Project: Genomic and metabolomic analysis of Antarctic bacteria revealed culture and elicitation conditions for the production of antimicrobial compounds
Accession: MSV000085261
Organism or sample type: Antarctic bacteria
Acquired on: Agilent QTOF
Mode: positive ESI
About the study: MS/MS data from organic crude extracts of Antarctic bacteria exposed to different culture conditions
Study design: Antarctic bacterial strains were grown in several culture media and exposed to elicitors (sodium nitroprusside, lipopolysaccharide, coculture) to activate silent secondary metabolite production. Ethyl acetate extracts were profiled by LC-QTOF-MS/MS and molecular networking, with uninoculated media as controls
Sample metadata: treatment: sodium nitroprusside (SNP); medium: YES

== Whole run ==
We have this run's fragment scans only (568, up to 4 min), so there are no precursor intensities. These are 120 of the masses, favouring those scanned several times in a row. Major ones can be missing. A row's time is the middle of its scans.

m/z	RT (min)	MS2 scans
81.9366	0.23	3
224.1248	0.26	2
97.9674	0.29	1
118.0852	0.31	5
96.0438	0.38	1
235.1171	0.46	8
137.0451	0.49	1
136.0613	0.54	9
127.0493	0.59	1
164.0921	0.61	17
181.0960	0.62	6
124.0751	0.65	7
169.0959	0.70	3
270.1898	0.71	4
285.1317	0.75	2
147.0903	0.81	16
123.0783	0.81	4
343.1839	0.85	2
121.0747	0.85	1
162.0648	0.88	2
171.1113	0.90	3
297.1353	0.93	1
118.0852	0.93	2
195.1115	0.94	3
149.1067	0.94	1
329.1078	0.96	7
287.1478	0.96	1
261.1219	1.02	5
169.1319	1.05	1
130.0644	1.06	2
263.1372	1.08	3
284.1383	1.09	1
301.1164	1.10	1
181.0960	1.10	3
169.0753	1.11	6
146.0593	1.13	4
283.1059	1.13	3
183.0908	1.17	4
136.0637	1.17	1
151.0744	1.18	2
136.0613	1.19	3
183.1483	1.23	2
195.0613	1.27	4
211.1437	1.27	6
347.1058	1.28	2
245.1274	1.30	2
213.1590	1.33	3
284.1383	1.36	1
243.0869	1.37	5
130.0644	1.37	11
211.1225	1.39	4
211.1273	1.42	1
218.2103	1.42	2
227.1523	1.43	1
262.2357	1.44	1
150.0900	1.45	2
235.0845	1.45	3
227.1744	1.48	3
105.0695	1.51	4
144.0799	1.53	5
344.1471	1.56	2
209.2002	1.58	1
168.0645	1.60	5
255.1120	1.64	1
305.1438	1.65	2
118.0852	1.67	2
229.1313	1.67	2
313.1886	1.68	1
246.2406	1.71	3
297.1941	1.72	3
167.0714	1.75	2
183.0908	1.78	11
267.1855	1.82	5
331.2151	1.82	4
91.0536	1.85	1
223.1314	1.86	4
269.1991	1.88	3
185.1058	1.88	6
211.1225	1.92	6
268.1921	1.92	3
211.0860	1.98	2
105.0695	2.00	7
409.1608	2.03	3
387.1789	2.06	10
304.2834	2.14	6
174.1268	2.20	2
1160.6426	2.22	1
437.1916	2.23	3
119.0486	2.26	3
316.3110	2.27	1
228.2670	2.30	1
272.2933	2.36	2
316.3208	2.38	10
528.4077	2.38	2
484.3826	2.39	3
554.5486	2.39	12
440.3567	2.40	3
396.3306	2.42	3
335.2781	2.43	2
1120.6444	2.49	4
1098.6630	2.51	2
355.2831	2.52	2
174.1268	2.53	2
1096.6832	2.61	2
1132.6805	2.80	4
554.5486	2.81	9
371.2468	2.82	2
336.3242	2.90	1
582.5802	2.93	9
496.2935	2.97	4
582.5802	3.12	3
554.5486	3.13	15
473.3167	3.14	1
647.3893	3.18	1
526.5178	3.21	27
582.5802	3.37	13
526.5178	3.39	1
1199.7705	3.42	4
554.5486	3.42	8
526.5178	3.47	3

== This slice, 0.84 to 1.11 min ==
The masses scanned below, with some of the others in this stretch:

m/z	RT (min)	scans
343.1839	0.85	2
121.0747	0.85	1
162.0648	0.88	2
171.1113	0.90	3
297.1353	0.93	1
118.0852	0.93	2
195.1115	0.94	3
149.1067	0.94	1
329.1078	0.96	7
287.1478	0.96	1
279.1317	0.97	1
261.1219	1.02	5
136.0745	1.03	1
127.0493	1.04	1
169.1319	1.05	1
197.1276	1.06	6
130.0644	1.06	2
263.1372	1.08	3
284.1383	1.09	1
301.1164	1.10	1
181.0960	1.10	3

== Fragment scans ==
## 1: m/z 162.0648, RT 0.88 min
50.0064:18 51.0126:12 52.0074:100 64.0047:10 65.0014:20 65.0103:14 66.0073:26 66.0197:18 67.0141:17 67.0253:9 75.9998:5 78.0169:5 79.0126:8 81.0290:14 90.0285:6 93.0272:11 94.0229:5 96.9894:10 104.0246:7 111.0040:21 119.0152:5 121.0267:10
Composition C8H8N3O+; not identified further. A better scan would help confirm this. Some main peaks are unassigned, so the spectrum may be mixed.

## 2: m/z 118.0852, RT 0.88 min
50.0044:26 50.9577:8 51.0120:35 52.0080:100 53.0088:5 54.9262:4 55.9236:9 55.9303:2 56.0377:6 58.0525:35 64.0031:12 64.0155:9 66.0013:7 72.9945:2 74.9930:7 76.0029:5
Tentative composition C5H12NO2+. A better scan would help confirm this. Some main peaks are unassigned, so the spectrum may be mixed.

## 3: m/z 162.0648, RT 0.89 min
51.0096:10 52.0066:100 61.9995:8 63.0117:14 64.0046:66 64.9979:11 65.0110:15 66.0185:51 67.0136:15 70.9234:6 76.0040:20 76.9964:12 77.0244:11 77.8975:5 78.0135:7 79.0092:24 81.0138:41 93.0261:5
Ion C8H8N3O+, likely [M+H]+ of C8H7N3O; structure open. A better scan would help confirm this.

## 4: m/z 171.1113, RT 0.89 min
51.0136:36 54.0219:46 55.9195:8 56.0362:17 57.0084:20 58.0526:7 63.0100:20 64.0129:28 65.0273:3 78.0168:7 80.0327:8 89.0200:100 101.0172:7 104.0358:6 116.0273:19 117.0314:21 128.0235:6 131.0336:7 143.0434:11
Tentative composition C8H15N2O2+. A better scan would help confirm this. Some main peaks are unassigned, so the spectrum may be mixed.

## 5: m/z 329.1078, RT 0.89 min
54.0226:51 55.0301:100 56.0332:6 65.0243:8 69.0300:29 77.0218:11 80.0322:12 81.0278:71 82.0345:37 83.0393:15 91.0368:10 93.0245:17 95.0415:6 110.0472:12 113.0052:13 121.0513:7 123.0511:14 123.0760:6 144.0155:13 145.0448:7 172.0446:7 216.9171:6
Low-mass fragments fit 77.0218 C2H5O3+, 55.0301 C2H3N2+.

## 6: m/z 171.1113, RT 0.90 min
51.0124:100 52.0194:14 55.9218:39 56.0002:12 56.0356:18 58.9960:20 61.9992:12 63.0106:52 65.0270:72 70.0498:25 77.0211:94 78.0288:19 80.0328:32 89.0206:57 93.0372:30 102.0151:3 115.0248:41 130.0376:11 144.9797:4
Tentative composition C8H15N2O2+. A better scan would help confirm this. Some main peaks are unassigned, so the spectrum may be mixed.

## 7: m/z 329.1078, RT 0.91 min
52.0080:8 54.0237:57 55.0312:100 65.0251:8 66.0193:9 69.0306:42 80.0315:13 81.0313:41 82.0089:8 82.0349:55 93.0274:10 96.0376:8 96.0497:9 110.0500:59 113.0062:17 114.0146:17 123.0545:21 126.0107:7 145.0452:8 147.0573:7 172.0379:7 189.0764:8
Not annotated.

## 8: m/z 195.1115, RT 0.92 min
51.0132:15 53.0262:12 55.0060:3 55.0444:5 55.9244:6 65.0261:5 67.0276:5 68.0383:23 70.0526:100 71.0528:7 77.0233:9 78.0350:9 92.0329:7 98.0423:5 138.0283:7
Tentative composition C10H15N2O2+.
Annotated peaks:
78.0350 = C5H4N+
67.0276 = C3H3N2+

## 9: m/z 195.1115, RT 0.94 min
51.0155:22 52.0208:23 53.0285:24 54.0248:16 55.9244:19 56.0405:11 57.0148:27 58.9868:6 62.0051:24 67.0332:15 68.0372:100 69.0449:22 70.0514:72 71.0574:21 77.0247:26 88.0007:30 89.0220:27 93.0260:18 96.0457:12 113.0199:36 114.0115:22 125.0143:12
Tentative composition C10H15N2O2+. A better scan would help confirm this. Some main peaks are unassigned, so the spectrum may be mixed.

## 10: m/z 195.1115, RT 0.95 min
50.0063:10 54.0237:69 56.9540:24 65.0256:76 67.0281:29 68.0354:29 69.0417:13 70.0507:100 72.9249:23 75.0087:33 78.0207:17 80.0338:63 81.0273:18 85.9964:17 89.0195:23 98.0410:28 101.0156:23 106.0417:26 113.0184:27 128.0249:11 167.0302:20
Tentative composition C10H15N2O2+. A better scan would help confirm this. Some main peaks are unassigned, so the spectrum may be mixed.

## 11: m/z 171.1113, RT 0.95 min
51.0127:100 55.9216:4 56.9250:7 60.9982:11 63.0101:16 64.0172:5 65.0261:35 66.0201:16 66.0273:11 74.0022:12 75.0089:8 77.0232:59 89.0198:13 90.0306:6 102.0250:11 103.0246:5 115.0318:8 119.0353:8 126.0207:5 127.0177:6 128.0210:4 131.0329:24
Tentative composition C8H15N2O2+. A better scan would help confirm this. Some main peaks are unassigned, so the spectrum may be mixed.

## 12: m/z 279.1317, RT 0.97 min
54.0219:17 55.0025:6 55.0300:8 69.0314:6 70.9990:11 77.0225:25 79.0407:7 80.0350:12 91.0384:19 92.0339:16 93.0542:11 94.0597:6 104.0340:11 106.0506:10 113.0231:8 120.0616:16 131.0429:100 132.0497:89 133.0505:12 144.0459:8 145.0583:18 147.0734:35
Composition C14H19N2O4+; not identified further. A better scan would help confirm this. Some main peaks are unassigned, so the spectrum may be mixed.

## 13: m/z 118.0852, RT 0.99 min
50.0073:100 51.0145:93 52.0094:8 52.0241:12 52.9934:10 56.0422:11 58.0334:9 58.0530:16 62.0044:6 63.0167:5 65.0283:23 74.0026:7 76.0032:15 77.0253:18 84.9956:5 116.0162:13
Composition C5H12NO2+; not identified further. A better scan would help confirm this. Some main peaks are unassigned, so the spectrum may be mixed.

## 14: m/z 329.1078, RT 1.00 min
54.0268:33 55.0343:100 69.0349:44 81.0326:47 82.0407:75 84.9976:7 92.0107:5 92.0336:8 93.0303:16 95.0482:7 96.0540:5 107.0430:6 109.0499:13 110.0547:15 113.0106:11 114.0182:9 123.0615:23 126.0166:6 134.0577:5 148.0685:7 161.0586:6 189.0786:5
Low-mass fragments fit 114.0182 C4H4NO3+, 69.0349 C4H5O+.

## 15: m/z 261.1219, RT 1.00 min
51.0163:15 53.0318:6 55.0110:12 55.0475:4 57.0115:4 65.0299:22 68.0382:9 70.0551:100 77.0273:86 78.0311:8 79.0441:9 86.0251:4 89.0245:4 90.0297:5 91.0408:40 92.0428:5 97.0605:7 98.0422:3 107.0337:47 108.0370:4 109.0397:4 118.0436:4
Composition C14H17N2O3+; not identified further. A better scan would help confirm this. Some main peaks are unassigned, so the spectrum may be mixed.

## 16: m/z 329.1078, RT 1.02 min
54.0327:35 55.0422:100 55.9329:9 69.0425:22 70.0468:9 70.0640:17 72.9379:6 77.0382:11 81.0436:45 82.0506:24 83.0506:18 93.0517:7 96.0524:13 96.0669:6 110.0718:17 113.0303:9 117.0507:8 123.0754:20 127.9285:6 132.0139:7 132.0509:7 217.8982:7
Low-mass fragments fit 70.0640 C4H8N+, 54.0327 C3H4N+. Commonly read as 70.0640 (proline immonium), though other structures fit.

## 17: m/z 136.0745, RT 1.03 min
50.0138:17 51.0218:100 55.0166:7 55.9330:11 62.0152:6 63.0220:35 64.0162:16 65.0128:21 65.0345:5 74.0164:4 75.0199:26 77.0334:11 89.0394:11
Tentative composition C8H10NO+.
Annotated peaks:
89.0394 = C7H5+ (loss of CH5NO)
63.0220 = C5H3+ (loss of C3H7NO)
55.0166 = C3H3O+ (loss of C5H7N)
51.0218 = C4H3+ (loss of C4H7NO)

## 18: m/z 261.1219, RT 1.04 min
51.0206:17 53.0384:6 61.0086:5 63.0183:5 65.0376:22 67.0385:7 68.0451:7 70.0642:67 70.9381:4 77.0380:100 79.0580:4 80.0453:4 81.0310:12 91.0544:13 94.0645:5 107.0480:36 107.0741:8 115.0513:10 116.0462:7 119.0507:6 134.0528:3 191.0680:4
[M+H]+ of C14H16N2O3; probably cyclo(tyrosyl-prolyl), O=C1NC(Cc2ccc(O)cc2)C(=O)N2CCCC12 or a near isomer.
Annotated peaks:
191.0680 = C11H11O3+ (loss of C3H6N2)
115.0513 = C4H7N2O2+
107.0480 = C7H7O+
94.0645 = C6H8N+
91.0544 = C7H7+
77.0380 = C6H5+
70.0642 = C4H8N+
65.0376 = C5H5+
53.0384 = C4H5+

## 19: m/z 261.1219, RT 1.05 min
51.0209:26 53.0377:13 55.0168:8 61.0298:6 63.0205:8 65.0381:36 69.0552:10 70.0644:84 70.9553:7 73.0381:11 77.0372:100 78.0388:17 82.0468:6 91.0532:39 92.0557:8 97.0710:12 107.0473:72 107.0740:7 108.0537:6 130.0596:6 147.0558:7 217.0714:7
[M+H]+ of C14H16N2O3; probably cyclo(tyrosyl-prolyl), O=C1NC(Cc2ccc(O)cc2)C(=O)N2CCCC12 or a near isomer.
Annotated peaks:
147.0558 = C8H7N2O+
107.0473 = C7H7O+
91.0532 = C7H7+
77.0372 = C6H5+
73.0381 = C2H5N2O+
70.0644 = C4H8N+
65.0381 = C5H5+
61.0298 = C2H5O2+
55.0168 = C3H3O+
53.0377 = C4H5+

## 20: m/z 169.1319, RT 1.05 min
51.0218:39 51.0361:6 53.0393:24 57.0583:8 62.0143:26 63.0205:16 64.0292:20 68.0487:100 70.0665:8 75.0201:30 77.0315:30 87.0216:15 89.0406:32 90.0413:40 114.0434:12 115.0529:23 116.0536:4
Tentative composition C9H17N2O+. This ion alone may not settle the call.
Annotated peaks:
70.0665 = C4H8N+ (loss of C5H9NO)
68.0487 = C4H6N+
53.0393 = C4H5+
51.0218 = C4H3+

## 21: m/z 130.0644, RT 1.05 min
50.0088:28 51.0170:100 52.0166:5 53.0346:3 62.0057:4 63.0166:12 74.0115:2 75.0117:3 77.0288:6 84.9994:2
Tentative composition C9H8N+. Some main peaks are unassigned, so the spectrum may be mixed.

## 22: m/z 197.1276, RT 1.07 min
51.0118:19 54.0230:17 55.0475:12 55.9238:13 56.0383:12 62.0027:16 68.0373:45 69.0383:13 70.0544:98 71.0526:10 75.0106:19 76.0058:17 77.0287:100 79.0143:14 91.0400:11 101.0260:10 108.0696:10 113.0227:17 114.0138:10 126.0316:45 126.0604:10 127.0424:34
Tentative composition C10H17N2O2+. A better scan would help confirm this. Some main peaks are unassigned, so the spectrum may be mixed.

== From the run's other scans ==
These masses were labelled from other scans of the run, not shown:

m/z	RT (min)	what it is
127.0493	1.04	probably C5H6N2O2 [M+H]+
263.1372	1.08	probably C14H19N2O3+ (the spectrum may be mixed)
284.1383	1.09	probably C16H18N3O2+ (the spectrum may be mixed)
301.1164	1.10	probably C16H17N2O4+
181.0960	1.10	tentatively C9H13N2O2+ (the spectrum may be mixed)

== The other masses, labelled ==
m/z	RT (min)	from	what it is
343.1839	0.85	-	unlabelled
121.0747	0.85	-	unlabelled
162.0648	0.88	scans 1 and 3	probably C8H7N3O [M+H]+
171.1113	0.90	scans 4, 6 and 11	tentatively C8H15N2O2+ (the spectrum may be mixed)
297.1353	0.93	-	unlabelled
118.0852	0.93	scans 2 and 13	tentatively C5H12NO2+ (the spectrum may be mixed)
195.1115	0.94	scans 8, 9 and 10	tentatively C10H15N2O2+
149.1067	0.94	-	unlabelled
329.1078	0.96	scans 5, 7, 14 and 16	unlabelled
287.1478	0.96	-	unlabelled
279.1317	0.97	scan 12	probably C14H19N2O4+ (the spectrum may be mixed)
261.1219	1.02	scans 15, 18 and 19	likely cyclo(tyrosyl-prolyl) or an isomer, C14H16N2O3 [M+H]+
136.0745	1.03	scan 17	tentatively C8H10NO+
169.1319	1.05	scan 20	tentatively C9H17N2O+
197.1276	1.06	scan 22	tentatively C10H17N2O2+ (the spectrum may be mixed)
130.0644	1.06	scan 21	tentatively C9H8N+ (the spectrum may be mixed)